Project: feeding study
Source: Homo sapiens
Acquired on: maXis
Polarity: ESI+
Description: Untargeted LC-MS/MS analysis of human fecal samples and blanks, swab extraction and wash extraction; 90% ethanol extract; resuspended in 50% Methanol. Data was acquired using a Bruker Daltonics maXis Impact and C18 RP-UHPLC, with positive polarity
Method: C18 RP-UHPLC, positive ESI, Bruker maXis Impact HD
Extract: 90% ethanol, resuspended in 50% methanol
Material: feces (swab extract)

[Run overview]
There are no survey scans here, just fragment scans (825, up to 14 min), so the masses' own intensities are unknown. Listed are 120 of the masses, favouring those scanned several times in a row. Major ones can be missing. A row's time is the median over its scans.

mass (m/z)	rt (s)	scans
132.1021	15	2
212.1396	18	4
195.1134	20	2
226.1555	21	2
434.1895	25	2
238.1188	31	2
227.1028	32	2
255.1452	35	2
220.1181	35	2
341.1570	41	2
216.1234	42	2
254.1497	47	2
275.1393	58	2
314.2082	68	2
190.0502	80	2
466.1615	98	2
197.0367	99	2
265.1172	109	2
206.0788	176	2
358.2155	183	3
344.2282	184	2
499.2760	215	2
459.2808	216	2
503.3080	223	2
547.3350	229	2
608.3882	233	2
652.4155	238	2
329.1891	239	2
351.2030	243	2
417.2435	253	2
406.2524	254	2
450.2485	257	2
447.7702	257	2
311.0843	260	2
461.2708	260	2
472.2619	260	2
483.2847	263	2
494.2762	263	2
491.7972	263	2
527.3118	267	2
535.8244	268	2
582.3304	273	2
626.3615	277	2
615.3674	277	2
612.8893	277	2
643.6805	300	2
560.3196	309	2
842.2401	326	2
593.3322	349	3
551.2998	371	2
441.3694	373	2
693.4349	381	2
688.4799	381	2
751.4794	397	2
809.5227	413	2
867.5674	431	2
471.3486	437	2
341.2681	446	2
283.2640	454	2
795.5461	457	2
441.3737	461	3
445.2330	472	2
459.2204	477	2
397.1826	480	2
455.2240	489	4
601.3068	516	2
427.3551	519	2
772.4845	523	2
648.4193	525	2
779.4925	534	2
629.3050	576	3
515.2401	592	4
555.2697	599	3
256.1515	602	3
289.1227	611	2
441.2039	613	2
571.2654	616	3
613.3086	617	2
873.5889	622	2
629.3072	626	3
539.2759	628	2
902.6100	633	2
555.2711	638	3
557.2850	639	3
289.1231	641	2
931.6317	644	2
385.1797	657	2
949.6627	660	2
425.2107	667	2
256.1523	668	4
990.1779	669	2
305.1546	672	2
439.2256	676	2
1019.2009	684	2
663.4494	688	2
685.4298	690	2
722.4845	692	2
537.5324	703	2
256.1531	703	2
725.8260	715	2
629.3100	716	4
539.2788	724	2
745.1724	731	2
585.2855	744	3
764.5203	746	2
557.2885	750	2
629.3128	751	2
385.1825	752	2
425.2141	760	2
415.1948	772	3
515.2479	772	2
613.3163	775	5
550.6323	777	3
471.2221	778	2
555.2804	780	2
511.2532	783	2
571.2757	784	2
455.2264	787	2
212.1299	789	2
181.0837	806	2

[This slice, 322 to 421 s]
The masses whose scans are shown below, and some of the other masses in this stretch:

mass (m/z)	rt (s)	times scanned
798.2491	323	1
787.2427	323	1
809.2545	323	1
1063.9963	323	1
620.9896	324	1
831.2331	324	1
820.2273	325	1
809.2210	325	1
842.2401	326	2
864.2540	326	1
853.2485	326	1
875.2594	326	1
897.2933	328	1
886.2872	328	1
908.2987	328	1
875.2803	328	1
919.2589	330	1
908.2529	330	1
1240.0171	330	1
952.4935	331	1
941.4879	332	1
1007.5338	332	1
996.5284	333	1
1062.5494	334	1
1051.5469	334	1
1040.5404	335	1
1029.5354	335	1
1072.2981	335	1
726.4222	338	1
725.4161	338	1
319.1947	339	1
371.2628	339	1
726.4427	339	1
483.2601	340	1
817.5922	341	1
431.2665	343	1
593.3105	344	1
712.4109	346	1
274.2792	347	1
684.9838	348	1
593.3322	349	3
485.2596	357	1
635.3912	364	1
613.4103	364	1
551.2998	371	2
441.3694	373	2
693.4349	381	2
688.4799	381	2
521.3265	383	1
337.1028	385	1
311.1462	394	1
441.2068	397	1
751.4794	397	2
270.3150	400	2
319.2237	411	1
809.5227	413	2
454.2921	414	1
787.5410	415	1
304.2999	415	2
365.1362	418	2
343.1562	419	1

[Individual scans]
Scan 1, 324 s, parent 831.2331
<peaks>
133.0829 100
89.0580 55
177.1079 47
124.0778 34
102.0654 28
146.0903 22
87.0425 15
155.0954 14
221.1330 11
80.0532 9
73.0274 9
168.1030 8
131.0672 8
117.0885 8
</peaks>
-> By mass alone: 87.0425 C4H7O2+, 73.0274 C3H5O2+.

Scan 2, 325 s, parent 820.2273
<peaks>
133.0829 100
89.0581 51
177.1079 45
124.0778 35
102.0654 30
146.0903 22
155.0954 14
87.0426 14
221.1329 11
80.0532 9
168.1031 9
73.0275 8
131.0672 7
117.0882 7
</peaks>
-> By mass alone: 87.0426 C4H7O2+, 73.0275 C3H5O2+.

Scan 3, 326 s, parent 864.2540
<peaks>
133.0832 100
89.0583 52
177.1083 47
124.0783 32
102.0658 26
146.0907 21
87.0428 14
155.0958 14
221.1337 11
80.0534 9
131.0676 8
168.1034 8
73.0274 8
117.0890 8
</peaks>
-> By mass alone: 89.0583 C4H9O2+, 87.0428 C4H7O2+, 73.0274 C3H5O2+. Possible markers: 89.0583 (polyethylene glycol unit).

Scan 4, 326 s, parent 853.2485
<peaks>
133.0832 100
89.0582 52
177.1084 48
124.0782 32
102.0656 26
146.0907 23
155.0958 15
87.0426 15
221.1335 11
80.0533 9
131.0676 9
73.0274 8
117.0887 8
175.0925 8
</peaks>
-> By mass alone: 89.0582 C4H9O2+, 87.0426 C4H7O2+, 73.0274 C3H5O2+. Possible markers: 89.0582 (polyethylene glycol unit).

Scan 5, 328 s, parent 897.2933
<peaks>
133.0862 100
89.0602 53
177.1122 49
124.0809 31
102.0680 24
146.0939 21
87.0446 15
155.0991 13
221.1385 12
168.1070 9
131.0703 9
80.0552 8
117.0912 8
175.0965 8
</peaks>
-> By mass alone: 89.0602 C4H9O2+, 87.0446 C4H7O2+. Possible markers: 89.0602 (polyethylene glycol unit).

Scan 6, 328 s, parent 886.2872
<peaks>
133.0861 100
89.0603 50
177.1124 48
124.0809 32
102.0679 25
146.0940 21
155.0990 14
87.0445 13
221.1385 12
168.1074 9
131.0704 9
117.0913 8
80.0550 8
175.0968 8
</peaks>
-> By mass alone: 89.0603 C4H9O2+, 87.0445 C4H7O2+. Possible markers: 89.0603 (polyethylene glycol unit).

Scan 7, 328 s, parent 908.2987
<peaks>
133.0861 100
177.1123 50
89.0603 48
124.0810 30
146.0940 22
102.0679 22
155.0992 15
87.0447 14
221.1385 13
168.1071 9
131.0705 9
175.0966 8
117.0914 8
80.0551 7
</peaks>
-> By mass alone: 89.0603 C4H9O2+, 87.0447 C4H7O2+. Possible markers: 89.0603 (polyethylene glycol unit).

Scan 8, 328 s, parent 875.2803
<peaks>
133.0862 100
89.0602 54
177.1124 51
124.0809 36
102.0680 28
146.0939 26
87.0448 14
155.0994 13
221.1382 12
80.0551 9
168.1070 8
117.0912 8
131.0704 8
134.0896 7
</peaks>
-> By mass alone: 89.0602 C4H9O2+, 87.0448 C4H7O2+. Possible markers: 89.0602 (polyethylene glycol unit).

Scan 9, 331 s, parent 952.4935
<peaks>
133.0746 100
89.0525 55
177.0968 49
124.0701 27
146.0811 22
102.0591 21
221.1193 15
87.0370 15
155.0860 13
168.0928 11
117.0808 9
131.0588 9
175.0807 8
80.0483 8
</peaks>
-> By mass alone: 155.0860 C12H11+, 146.0811 C6H12NO3+.

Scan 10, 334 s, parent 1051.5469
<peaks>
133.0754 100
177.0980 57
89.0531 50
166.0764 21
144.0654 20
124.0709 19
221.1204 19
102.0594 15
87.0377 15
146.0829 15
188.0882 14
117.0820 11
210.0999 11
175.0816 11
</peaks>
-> Best ion formula, uncertain: C54H83O20+. This ion alone may not settle the call. Some main peaks are unassigned, so the spectrum may be mixed.

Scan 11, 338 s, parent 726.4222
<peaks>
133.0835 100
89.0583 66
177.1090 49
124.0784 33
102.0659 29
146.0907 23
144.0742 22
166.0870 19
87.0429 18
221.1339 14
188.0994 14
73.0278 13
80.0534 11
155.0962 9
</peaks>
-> By mass alone: 89.0583 C4H9O2+, 87.0429 C4H7O2+, 73.0278 C3H5O2+. Possible markers: 89.0583 (polyethylene glycol unit).

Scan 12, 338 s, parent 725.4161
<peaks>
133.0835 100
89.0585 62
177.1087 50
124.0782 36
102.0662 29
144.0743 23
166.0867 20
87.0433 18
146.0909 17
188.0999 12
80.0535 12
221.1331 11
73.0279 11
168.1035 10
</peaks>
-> By mass alone: 146.0909 C5H12N3O2+, 89.0585 C4H9O2+, 87.0433 C4H7O2+, 73.0279 C3H5O2+. Possible markers: 89.0585 (polyethylene glycol unit).

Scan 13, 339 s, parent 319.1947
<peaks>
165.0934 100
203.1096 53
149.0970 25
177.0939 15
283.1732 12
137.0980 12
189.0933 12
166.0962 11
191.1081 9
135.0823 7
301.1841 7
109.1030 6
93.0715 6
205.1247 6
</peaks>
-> Neutral losses: 2 H2O to 283.1732. By mass alone: 137.0980 C9H13O+, 109.1030 C8H13+, 93.0715 C7H9+.

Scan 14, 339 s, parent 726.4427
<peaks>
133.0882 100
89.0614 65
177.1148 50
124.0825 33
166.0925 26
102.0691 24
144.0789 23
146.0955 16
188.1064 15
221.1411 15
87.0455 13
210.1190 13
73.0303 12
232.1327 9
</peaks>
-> By mass alone: 89.0614 C4H9O2+, 87.0455 C4H7O2+, 73.0303 C3H5O2+. Possible markers: 89.0614 (polyethylene glycol unit).

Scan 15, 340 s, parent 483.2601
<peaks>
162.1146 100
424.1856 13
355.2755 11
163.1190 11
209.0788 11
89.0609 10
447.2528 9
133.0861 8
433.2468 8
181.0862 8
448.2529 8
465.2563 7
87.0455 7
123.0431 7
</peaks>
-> Neutral losses: C3H9N to 424.1856. By mass alone: 89.0609 C4H9O2+, 87.0455 C4H7O2+.

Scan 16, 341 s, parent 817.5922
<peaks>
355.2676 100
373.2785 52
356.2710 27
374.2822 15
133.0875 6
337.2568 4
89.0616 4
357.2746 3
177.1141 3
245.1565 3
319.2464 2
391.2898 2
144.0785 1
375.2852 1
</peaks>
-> Ion formula C48H81O10+; adduct and structure open. Some main peaks are unassigned, so the spectrum may be mixed.

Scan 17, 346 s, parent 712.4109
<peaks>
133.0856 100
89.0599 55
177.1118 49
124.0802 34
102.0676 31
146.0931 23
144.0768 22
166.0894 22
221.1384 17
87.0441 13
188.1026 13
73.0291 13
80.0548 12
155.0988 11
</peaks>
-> By mass alone: 89.0599 C4H9O2+, 87.0441 C4H7O2+, 73.0291 C3H5O2+. Possible markers: 89.0599 (polyethylene glycol unit).

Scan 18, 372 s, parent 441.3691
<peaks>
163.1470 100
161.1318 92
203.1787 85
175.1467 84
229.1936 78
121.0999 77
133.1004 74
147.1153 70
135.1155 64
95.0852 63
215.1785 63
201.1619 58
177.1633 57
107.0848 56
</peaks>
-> Soyaspongenol C, C30H48O2, [M+H]+, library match (level 2). SMILES CC1(C)C=CC2(C)CCC3(C)C(=CCC4C5(C)CCC(O)C(C)(CO)C5CCC43C)C2C1.
Assigned peaks: 229.1936 = C17H25+; 215.1785 = C16H23+; 203.1787 = C15H23+; 201.1619 = C15H21+; 177.1633 = C13H21+; 175.1467 = C13H19+; 163.1470 = C12H19+; 161.1318 = C12H17+; 147.1153 = C11H15+; 135.1155 = C10H15+; 133.1004 = C10H13+; 121.0999 = C9H13+; 107.0848 = C8H11+; 95.0852 = C7H11+

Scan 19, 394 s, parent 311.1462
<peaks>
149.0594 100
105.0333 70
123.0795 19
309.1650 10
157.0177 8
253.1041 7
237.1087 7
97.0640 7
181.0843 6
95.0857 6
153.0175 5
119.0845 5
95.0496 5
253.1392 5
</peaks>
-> Best ion formula, uncertain: C14H24NaO6+. This spectrum alone may not be enough to confirm it.
Assigned peaks: 253.1392 = C12H22NaO4+ loss of C2H2O2; 253.1041 = C11H18NaO5+ loss of C3H6O; 237.1087 = C11H18NaO4+ loss of C3H6O2; 149.0594 = C9H9O2+; 105.0333 = C7H5O+; 95.0857 = C7H11+; 95.0496 = C6H7O+

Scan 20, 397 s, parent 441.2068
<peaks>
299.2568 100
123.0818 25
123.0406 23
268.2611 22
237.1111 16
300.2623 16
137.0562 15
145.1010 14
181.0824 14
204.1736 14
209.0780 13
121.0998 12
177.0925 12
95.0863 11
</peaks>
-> By mass alone: 95.0863 C7H11+.

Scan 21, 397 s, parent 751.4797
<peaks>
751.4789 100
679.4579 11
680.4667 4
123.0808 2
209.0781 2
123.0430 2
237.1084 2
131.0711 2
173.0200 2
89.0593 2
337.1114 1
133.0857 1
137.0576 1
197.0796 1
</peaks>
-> By mass alone: 89.0593 C4H9O2+. Possible markers: 89.0593 (polyethylene glycol unit).

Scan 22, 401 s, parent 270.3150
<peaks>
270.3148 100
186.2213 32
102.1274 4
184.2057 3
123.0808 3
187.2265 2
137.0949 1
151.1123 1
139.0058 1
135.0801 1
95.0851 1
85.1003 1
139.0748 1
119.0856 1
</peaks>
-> Ion formula C18H40N+; adduct and structure open. Likely class: Organonitrogen compounds.
Assigned peaks: 270.3148 = C18H40N+ precursor; 186.2213 = C12H28N+ loss of C6H12; 184.2057 = C12H26N+ loss of C6H14; 102.1274 = C6H16N+

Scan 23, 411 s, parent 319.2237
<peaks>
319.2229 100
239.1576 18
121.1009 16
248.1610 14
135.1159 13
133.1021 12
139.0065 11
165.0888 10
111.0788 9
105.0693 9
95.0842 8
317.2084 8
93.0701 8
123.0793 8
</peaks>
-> Ion formula C18H32NaO3+; adduct and structure open. This ion alone may not settle the call.
Assigned peaks: 319.2229 = C18H32NaO3+ precursor; 165.0888 = C8H14NaO2+; 133.1021 = C10H13+; 121.1009 = C9H13+; 111.0788 = C5H12NaO+; 93.0701 = C7H9+

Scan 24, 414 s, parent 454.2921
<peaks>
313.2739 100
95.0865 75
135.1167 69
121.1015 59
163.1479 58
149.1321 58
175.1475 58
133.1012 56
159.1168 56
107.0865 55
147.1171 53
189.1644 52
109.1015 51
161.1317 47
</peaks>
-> Fragments are those of a lysophosphatidylethanolamine. Mass fits LPE 16:0, C21H44NO7P, as [M+H]+.
Assigned peaks: 313.2739 = C19H37O3+; 189.1644 = C14H21+; 175.1475 = C13H19+; 163.1479 = C12H19+; 161.1317 = C12H17+; 159.1168 = C12H15+; 149.1321 = C11H17+; 147.1171 = C11H15+; 135.1167 = C10H15+; 133.1012 = C10H13+; 121.1015 = C9H13+; 109.1015 = C8H13+; 107.0865 = C8H11+; 95.0865 = C7H11+

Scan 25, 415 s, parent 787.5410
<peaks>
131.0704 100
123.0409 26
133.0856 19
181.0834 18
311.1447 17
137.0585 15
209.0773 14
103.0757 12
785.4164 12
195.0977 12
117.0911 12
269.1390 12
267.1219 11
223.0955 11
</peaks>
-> No confident match or formula.

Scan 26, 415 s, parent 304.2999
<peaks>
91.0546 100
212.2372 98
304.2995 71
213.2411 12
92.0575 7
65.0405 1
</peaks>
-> [M]+ of C21H38N; probably Benzododecinium, CCCCCCCCCCCC[N+](C)(C)Cc1ccccc1 or a near isomer.
Assigned peaks: 304.2995 = C21H38N+ precursor; 212.2372 = C14H30N+ loss of C7H8; 91.0546 = C7H7+

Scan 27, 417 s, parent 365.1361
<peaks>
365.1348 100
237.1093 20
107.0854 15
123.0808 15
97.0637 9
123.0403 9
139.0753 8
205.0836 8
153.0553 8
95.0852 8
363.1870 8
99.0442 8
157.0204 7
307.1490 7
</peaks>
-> Best ion formula, uncertain: C20H22NaO5+.
Assigned peaks: 365.1348 = C20H22NaO5+ precursor; 205.0836 = C10H14NaO3+; 153.0553 = C8H9O3+; 139.0753 = C8H11O2+; 123.0808 = C8H11O+; 123.0403 = C5H8NaO2+; 107.0854 = C8H11+; 99.0442 = C5H7O2+; 95.0852 = C7H11+
Candidates for C20H22O5 [M+Na]+, with the chance of each: CCOc1cc2c(cc1OCC)C(c1ccc(OC)cc1)OC(=O)C2, p=5%; COc1ccc(C2CC(=O)c3c(oc(C(=O)OC(C)C)c3C)C2)cc1, p=5%; something else, p=90%

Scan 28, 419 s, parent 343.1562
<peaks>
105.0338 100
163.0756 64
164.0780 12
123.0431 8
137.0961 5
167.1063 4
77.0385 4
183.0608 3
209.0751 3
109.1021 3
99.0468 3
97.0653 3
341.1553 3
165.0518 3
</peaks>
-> Tentatively Di(propylene glycol) dibenzoate, CC(COCC(C)OC(=O)c1ccccc1)OC(=O)c1ccccc1 (C20H22O5, [M+H]+).
Assigned peaks: 163.0756 = C10H11O2+; 137.0961 = C9H13O+; 123.0431 = C7H7O2+; 105.0338 = C7H5O+
Candidates for C20H22O5 [M+H]+, with the chance of each: Di(propylene glycol) dibenzoate, CC(COCC(C)OC(=O)c1ccccc1)OC(=O)c1ccccc1, p=58%; 2-(2-benzoyloxypropoxy)propyl benzoate, CC(COC(=O)c1ccccc1)OCC(C)OC(=O)c1ccccc1, p=11%; 3-(3-benzoyloxypropoxy)propyl benzoate, O=C(OCCCOCCCOC(=O)c1ccccc1)c1ccccc1, p=10%; 2-(1-benzoyloxypropan-2-yloxy)propyl benzoate, CC(COC(=O)c1ccccc1)OC(C)COC(=O)c1ccccc1, p=9%; something else, p=12%

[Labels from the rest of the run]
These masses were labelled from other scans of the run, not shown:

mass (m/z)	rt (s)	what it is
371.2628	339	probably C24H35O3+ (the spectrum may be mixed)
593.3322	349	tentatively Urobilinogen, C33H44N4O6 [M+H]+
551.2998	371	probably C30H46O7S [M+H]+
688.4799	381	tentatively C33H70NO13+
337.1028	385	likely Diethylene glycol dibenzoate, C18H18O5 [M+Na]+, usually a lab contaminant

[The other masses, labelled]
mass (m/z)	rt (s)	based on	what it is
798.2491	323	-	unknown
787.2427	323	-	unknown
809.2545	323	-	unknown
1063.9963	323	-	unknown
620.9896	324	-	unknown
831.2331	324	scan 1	unknown
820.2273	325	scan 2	unknown
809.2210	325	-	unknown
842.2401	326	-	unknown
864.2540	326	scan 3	unknown
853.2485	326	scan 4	unknown
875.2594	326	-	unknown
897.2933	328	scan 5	unknown
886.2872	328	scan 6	unknown
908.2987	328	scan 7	unknown
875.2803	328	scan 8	unknown
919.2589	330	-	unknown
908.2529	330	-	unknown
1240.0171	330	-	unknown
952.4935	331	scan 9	unknown
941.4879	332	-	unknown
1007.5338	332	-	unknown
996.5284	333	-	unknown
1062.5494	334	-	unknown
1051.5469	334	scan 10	tentatively C54H83O20+ (the spectrum may be mixed)
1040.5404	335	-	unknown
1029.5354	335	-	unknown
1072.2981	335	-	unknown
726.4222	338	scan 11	unknown
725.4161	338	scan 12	unknown
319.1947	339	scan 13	unknown
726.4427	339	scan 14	unknown
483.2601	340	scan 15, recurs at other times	unknown (perhaps background, or a peak's tail)
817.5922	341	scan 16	probably C48H81O10+ (the spectrum may be mixed)
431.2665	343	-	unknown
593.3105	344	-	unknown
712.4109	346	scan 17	unknown
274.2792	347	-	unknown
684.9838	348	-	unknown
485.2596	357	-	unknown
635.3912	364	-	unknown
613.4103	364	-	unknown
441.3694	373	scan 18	putatively Soyaspongenol C, C30H48O2 [M+H]+
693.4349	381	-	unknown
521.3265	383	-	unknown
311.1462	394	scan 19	tentatively C14H24NaO6+
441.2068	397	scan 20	unknown
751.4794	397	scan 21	unknown
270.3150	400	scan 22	C18H40N+
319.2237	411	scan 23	probably C18H32NaO3+
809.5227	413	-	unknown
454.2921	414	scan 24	LPE 16:0, C21H44NO7P [M+H]+
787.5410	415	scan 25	unknown
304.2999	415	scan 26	likely Benzododecinium or an isomer, C21H38N [M]+, usually a lab contaminant
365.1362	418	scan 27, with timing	probably [M+Na]+ of the molecule that gives 343.1562 (tentatively Di(propylene glycol) dibenzoate), usually a lab contaminant
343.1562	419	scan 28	tentatively Di(propylene glycol) dibenzoate, C20H22O5 [M+H]+, usually a lab contaminant

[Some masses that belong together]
- At 419 s, 2 masses probably come from one molecule, tentatively Di(propylene glycol) dibenzoate (C20H22O5), usually a lab contaminant: 343.1562 [M+H]+ and 365.1362 [M+Na]+.